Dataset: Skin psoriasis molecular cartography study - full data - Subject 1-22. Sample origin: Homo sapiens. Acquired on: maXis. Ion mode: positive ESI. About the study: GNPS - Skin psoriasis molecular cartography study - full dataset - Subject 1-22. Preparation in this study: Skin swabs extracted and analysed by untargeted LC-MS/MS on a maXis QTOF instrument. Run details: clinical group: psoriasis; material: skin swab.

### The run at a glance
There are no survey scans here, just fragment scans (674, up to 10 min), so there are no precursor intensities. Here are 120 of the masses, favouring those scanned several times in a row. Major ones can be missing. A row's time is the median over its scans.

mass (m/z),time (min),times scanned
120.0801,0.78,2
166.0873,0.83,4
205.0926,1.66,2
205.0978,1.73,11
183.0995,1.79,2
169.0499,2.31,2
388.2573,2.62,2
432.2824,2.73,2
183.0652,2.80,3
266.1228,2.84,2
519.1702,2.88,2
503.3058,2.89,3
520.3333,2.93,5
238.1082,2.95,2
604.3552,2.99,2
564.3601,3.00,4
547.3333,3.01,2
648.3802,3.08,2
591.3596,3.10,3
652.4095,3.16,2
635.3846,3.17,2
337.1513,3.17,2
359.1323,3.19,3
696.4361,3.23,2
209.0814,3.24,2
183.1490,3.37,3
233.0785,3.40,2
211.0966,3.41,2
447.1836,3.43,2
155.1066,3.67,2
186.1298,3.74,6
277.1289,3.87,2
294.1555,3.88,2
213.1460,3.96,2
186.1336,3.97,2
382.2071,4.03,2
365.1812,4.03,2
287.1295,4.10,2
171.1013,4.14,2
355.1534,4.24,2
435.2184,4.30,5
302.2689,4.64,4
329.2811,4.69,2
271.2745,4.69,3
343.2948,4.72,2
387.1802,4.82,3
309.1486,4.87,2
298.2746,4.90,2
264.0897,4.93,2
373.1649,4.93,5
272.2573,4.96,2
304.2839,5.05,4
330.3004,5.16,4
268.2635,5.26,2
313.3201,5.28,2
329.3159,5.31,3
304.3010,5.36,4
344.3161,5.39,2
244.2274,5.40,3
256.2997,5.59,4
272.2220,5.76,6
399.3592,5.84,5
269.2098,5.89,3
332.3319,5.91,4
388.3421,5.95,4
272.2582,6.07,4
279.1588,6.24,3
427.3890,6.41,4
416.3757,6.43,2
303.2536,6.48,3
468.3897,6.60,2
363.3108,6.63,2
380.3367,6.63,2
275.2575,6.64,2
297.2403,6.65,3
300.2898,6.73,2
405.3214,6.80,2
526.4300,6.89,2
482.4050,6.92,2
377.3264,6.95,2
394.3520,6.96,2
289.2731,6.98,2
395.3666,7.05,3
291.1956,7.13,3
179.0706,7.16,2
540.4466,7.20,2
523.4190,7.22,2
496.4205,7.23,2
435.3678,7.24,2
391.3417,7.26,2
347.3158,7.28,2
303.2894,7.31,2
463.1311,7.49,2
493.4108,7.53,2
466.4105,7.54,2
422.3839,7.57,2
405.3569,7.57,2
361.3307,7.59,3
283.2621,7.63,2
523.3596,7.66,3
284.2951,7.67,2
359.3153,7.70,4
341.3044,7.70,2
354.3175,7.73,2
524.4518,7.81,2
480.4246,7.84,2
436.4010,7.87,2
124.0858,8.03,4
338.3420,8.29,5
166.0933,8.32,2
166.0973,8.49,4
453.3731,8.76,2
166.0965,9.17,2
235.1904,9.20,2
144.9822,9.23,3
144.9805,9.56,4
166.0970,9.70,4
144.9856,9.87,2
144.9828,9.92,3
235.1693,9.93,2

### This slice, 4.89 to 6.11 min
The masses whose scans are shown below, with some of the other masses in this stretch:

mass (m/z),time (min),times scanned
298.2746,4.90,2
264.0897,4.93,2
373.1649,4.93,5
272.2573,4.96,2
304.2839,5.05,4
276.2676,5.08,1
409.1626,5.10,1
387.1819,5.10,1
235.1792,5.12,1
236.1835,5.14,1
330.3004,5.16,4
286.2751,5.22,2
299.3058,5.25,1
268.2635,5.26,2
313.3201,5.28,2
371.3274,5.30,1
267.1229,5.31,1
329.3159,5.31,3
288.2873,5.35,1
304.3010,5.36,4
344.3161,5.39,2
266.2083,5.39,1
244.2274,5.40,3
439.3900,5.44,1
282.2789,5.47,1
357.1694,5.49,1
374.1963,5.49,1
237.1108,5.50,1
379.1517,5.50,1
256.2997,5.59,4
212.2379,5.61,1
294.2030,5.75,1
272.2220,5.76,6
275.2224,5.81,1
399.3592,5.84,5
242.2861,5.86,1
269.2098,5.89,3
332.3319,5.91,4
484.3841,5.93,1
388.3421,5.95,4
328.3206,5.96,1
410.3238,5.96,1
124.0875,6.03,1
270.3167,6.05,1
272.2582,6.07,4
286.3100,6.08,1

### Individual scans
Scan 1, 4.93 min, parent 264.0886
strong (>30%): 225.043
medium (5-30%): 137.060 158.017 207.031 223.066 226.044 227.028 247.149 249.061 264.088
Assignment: Reads as siloxane background ion. Confidence 0.95.

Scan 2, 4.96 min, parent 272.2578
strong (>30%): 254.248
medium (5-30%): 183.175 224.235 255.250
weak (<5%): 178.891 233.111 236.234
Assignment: A weak lead: SPB 16:1;O2, C16H33NO2, [M+H]+. Confidence 0.50.
Peak assignments: 183.175 C12H23O+ (loss of C4H11NO) | 224.235 C15H30N+ (loss of CH4O2) | 254.248 C16H32NO+ (loss of H2O)

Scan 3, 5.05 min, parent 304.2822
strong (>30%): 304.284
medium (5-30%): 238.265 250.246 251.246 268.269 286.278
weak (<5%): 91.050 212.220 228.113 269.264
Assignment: Best ion formula, uncertain: C17H38NO3+. A better scan would help confirm this.

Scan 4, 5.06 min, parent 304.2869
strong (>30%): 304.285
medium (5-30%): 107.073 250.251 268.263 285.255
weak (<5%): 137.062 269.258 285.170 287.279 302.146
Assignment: The ion is C17H38NO3+. A better scan would help confirm this.

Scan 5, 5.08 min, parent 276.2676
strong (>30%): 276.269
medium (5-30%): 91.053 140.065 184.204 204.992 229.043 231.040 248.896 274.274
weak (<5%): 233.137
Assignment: The ion is C19H34N+.

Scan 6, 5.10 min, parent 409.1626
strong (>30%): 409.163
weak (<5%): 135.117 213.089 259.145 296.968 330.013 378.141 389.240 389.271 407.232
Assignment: Best ion formula, uncertain: C22H26NaO6+. A better scan would help confirm this.

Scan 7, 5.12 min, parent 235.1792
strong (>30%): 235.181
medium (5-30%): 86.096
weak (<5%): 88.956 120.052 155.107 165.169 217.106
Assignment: Best ion formula, uncertain: C14H23N2O+. Confidence 0.70. Class: Benzene and substituted derivatives.
Peak assignments: 86.096 C5H12N+ (loss of C9H11NO) | 235.181 precursor

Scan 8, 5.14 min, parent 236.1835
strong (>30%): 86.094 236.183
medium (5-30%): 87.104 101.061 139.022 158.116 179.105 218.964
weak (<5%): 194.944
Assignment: The ion is C14H23N2O+. What was isolated is the M+1 isotope of that ion.

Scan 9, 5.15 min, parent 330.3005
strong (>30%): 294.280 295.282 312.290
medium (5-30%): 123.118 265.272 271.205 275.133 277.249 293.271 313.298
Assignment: The ion is C19H40NO3+. A better scan would help confirm this. Confidence 0.94.
Peak assignments: 123.118 C9H15+ | 294.280 C19H36NO+ (loss of 2 H2O) | 312.290 C19H38NO2+ (loss of H2O)

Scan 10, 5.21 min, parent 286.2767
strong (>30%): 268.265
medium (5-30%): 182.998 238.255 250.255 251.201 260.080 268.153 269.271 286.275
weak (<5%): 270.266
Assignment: Neutral losses: H2O to 268.265, 2 H2O to 250.255.

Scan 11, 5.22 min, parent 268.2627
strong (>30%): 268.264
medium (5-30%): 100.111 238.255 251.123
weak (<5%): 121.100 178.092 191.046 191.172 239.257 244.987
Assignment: Best ion formula, uncertain: C17H34NO+.

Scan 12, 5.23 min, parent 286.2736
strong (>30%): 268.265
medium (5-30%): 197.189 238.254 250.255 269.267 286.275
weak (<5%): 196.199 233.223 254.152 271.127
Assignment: Tentatively 1-aminoheptadec-3-ene-1,2-diol, CCCCCCCCCCCCCC=CC(O)C(N)O or a related isomer (C17H35NO2, [M+H]+). Confidence 0.52.
Peak assignments: 197.189 C13H25O+ (loss of C4H11NO) | 238.254 C16H32N+ (loss of CH4O2) | 268.265 C17H34NO+ (loss of H2O) | 286.275 precursor

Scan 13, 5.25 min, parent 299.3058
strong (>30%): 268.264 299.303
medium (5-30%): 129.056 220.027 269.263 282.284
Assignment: C18H39N2O+; most likely C18H38N2O as [M+H]+. No structure assigned. Confidence 0.89.
Peak assignments: 268.264 C17H34NO+ (loss of CH5N) | 299.303 precursor

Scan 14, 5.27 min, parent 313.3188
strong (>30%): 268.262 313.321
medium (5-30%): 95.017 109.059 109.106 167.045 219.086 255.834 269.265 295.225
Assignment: Best ion formula, uncertain: C19H41N2O+. A better scan would help confirm this.

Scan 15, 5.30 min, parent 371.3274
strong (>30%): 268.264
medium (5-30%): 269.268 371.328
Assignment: Best ion formula, uncertain: C21H43N2O3+. Confidence 0.77.
Peak assignments: 268.264 C17H34NO+ (loss of C4H9NO2) | 371.328 precursor

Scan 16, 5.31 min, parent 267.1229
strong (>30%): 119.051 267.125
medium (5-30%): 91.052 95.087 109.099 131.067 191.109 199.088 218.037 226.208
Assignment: The ion is C14H19O5+. A better scan would help confirm this. Much of the strong signal is not assigned to this ion.

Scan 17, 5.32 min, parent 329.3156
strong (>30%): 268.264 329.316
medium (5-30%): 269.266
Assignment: Likely N,N-dimethyl-3-(tetradecanoylamino)propan-1-amine oxide, CCCCCCCCCCCCCC(=O)NCCC[N+](C)(C)[O-] or a close isomer (C19H40N2O2, [M+H]+). Confidence 0.74.
Peak assignments: 268.264 C17H34NO+ (loss of C2H7NO) | 329.316 precursor

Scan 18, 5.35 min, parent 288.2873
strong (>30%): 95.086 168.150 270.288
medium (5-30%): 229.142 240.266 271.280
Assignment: The ion is C17H38NO2+. A better scan would help confirm this.

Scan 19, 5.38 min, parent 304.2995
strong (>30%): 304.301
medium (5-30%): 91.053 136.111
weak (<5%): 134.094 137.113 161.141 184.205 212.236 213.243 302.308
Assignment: C21H38N+; most likely C21H38N as [M]+. No structure assigned. Confidence 0.87. Class: Benzene and substituted derivatives.
Peak assignments: 91.053 C7H7+ | 136.111 C9H14N+ (loss of C12H24) | 184.205 C12H26N+ (loss of C9H12) | 212.236 C14H30N+ (loss of C7H8) | 304.301 precursor

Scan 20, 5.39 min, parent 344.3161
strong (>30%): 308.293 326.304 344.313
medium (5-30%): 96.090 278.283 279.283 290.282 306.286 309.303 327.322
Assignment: C20H42NO3+; most likely C20H41NO3 as [M+H]+. No structure assigned. A better scan would help confirm this. Confidence 0.78.
Peak assignments: 278.283 C19H36N+ | 290.282 C20H36N+ (loss of 3 H2O) | 308.293 C20H38NO+ (loss of 2 H2O) | 326.304 C20H40NO2+ (loss of H2O) | 344.313 precursor

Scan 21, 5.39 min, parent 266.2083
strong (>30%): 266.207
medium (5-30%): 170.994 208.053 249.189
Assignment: The ion is C14H29NNaO2+. Another ion of the same compound would help confirm this.

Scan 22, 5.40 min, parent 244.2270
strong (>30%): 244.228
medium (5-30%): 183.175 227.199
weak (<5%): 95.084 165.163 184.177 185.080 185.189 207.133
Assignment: The ion is C14H30NO2+. Confidence 0.99.
Peak assignments: 165.163 C12H21+ | 183.175 C12H23O+ (loss of C2H7NO) | 185.189 C12H25O+ (loss of C2H5NO) | 227.199 C14H27O2+ (loss of NH3) | 244.228 precursor

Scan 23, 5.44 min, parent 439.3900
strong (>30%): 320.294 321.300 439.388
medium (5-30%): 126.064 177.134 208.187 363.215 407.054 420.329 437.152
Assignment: Likely CCCCCC=CCC=CCCCCCCCC(=O)NCCC[N+](C)(C)CC(O)CO or a close isomer (C26H51N2O3, [M]+). Confidence 0.70. Class: Fatty Acyls. A better scan would help confirm this.
Peak assignments: 320.294 C21H38NO+ (loss of C5H13NO2) | 439.388 precursor

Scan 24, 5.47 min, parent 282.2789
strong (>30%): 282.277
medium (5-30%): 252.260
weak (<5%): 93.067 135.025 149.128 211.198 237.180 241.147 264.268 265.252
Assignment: Best ion formula, uncertain: C18H36NO+.

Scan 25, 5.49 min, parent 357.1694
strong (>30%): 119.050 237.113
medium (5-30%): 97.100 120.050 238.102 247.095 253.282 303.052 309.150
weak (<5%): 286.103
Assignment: C21H25O5+; most likely C21H24O5 as [M+H]+. No structure assigned. Confidence 0.79.
Peak assignments: 97.100 C7H13+ | 119.050 C8H7O+ | 237.113 C13H17O4+ (loss of C8H8O) | 247.095 C14H15O4+ (loss of C7H10O) | 309.150 C20H21O3+ (loss of CH4O2)

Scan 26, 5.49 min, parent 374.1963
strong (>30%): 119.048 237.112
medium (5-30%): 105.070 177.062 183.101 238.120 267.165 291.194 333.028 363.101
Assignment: Comes out with scan 25, and the two masses fit one molecule, C21H24O5, as [M+H]+ there and [M+NH4]+ here. The ion is then C21H28NO5+.
Peak assignments: 105.070 C8H9+ | 119.048 C8H7O+ | 183.101 C10H15O3+ (loss of C11H13NO2) | 237.112 C13H17O4+ (loss of C8H11NO) | 238.120 C13H18O4+• | 291.194 C18H27O3+ (loss of C3HNO2)

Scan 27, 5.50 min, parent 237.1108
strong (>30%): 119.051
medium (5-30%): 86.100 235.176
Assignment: The ion is C13H17O4+. A better scan would help confirm this.

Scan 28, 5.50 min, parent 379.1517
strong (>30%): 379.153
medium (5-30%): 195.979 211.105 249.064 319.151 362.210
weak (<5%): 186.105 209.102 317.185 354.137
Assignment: Comes out with scan 25, and together they fit one molecule, C21H24O5, as [M+H]+ there and [M+Na]+ here. So this ion is probably C21H24NaO5+.

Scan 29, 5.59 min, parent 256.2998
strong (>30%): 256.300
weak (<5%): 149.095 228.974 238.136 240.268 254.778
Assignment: The ion is C17H38N+.

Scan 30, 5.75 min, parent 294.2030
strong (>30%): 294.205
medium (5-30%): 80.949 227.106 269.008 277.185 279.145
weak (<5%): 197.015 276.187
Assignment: The ion is C15H29NNaO3+. Another ion of the same compound would help confirm this.

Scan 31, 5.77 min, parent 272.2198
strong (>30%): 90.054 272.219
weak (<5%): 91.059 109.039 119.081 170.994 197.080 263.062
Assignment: Tentatively N-Dodecanoyl-N-methylglycine, CCCCCCCCCCCC(=O)N(C)CC(=O)O or a related isomer (C15H29NO3, [M+H]+). A better scan would help confirm this. Confidence 0.62.
Peak assignments: 90.054 C3H8NO2+ (loss of C12H22O) | 272.219 precursor

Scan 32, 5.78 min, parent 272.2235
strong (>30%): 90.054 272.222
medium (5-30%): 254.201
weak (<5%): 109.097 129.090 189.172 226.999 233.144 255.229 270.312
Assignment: Tentatively N-Dodecanoyl-N-methylglycine, CCCCCCCCCCCC(=O)N(C)CC(=O)O or a related isomer (C15H29NO3, [M+H]+). Confidence 0.64.
Peak assignments: 90.054 C3H8NO2+ (loss of C12H22O) | 129.090 C7H13O2+ (loss of C8H17NO) | 272.222 precursor

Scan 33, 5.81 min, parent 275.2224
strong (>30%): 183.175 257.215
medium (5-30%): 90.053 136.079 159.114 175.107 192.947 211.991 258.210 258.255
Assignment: The ion is C15H31O4+.

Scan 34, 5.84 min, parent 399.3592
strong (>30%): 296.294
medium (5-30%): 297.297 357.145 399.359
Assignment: Likely pendecamaine, CCCCCCCCCCCCCCCC(=O)NCCC[N+](C)(C)CC(=O)[O-] or a close isomer (C23H46N2O3, [M+H]+). A better scan would help confirm this. Confidence 0.75.
Peak assignments: 296.294 C19H38NO+ (loss of C4H9NO2) | 399.359 precursor

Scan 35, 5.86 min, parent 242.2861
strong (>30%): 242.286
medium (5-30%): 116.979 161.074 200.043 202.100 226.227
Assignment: Best ion formula, uncertain: C16H36N+. A better scan would help confirm this.

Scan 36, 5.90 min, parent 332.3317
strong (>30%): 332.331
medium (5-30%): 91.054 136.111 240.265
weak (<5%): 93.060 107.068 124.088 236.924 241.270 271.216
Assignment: Tentatively Benzyl-dimethyl-tetradecylammonium, CCCCCCCCCCCCCC[N+](C)(C)Cc1ccccc1 or a related isomer (C23H42N, [M]+). A better scan would help confirm this. Confidence 0.55.
Peak assignments: 91.054 C7H7+ | 136.111 C9H14N+ (loss of C14H28) | 332.331 precursor
Possible structures (probability): Benzyl-dimethyl-tetradecylammonium, CCCCCCCCCCCCCC[N+](C)(C)Cc1ccccc1 as [M]+ (0.31) | Piptamine(antibiotic), CCCCCCCCCCCCCCCN(C)Cc1ccccc1 as [M+H]+ (0.06) | N-benzylhexadecan-1-amine, CCCCCCCCCCCCCCCCNCc1ccccc1 as [M+H]+ (0.05) | other (0.58)

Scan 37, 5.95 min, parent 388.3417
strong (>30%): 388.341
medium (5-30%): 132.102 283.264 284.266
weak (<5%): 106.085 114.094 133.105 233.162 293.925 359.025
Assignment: Best ion formula, uncertain: C22H46NO4+. A better scan would help confirm this. Confidence 0.77.
Peak assignments: 132.102 C6H14NO2+ | 283.264 C18H35O2+ (loss of C4H11NO2) | 388.341 precursor

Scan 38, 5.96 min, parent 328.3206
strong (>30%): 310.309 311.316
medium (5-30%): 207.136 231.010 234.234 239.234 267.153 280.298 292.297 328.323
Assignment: C20H42NO2+; most likely C20H41NO2 as [M+H]+. No structure assigned. Confidence 0.74.
Peak assignments: 280.298 C19H38N+ (loss of CH4O2) | 310.309 C20H40NO+ (loss of H2O) | 328.323 precursor
Possible structures for C20H41NO2 [M+H]+ (probability): N,N-Dimethylsphingosine, CCCCCCCCCCCCCC=CC(O)C(CO)N(C)C (0.34) | 2-(methylamino)nonadec-4-ene-1,3-diol, CCCCCCCCCCCCCCC=CC(O)C(CO)NC (0.06) | NAE 18:0, CCCCCCCCCCCCCCCCCC(=O)NCCO (0.05) | other (0.55)

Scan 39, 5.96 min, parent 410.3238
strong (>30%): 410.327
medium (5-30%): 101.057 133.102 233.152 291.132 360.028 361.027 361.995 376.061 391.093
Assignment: Best ion formula, uncertain: C24H44NO4+. A better scan would help confirm this.

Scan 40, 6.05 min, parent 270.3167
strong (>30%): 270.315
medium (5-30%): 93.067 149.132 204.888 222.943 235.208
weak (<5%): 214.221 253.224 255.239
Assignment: Best ion formula, uncertain: C18H40N+. A better scan would help confirm this.

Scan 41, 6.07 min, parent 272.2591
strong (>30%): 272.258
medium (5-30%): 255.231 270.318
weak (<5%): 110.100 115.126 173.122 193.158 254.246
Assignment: The ion is C16H34NO2+. A better scan would help confirm this.

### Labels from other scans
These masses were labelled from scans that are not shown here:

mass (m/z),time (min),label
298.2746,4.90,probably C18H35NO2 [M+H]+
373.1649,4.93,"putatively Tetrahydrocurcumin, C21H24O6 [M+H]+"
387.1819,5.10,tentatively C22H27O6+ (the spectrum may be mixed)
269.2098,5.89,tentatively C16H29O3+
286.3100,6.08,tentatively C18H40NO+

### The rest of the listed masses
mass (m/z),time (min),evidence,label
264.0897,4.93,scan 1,probably a siloxane background ion
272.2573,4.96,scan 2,"tentatively SPB 16:1;O2, C16H33NO2 [M+H]+"
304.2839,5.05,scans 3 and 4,tentatively C17H38NO3+
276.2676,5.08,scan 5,probably C19H34N+
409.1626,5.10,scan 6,tentatively C22H26NaO6+
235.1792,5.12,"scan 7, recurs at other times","tentatively C14H23N2O+ (perhaps background, or a peak's tail)"
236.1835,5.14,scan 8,perhaps an isotope peak of C14H23N2O+
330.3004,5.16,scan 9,probably C19H40NO3+
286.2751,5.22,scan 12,"tentatively 1-aminoheptadec-3-ene-1,2-diol or an isomer, C17H35NO2 [M+H]+"
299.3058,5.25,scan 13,probably C18H38N2O [M+H]+
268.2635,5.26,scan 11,tentatively C17H34NO+
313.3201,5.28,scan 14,tentatively C19H41N2O+
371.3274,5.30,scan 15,tentatively C21H43N2O3+
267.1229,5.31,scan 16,probably C14H19O5+ (the spectrum may be mixed)
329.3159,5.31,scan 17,"likely N,N-dimethyl-3-(tetradecanoylamino)propan-1-amine oxide or an isomer, C19H40N2O2 [M+H]+, usually a lab contaminant"
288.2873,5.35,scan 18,probably C17H38NO2+
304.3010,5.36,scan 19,probably C21H38N [M]+
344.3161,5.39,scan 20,probably C20H41NO3 [M+H]+
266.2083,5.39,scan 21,probably C14H29NNaO2+
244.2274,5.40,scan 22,C14H30NO2+
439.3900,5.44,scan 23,"likely CCCCCC=CCC=CCCCCCCCC(=O)NCCC[N+](C)(C)CC(O)CO or an isomer, C26H51N2O3 [M]+, usually a lab contaminant"
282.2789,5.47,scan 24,tentatively C18H36NO+
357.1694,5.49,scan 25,probably C21H24O5 [M+H]+
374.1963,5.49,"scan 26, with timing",probably [M+NH4]+ of the molecule that gives 357.1694 (C21H24O5)
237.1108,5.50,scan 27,probably C13H17O4+
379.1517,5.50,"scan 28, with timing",probably [M+Na]+ of the molecule that gives 357.1694 (C21H24O5)
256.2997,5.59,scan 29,probably C17H38N+
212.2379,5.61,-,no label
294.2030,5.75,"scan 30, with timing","probably [M+Na]+ of the molecule that gives 272.2220 (tentatively N-Dodecanoyl-N-methylglycine or an isomer), usually a lab contaminant"
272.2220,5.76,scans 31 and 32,"tentatively N-Dodecanoyl-N-methylglycine or an isomer, C15H29NO3 [M+H]+, usually a lab contaminant"
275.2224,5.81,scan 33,probably C15H31O4+
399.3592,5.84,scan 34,"likely pendecamaine or an isomer, C23H46N2O3 [M+H]+, usually a lab contaminant"
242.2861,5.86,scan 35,tentatively C16H36N+
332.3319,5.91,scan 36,"tentatively Benzyl-dimethyl-tetradecylammonium or an isomer, C23H42N [M]+, usually a lab contaminant"
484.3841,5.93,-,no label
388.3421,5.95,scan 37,tentatively C22H46NO4+
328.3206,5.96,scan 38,probably C20H41NO2 [M+H]+
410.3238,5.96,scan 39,tentatively C24H44NO4+
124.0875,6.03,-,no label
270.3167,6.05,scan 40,tentatively C18H40N+
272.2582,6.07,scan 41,probably C16H34NO2+

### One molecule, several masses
- At 5.49 min, 3 masses probably come from one molecule, C21H24O5: 357.1694 [M+H]+, 379.1517 [M+Na]+ and 374.1963 [M+NH4]+.
- At 5.76 min, 2 masses probably come from one molecule, tentatively N-Dodecanoyl-N-methylglycine or an isomer (C15H29NO3), usually a lab contaminant: 272.2220 [M+H]+ and 294.2030 [M+Na]+.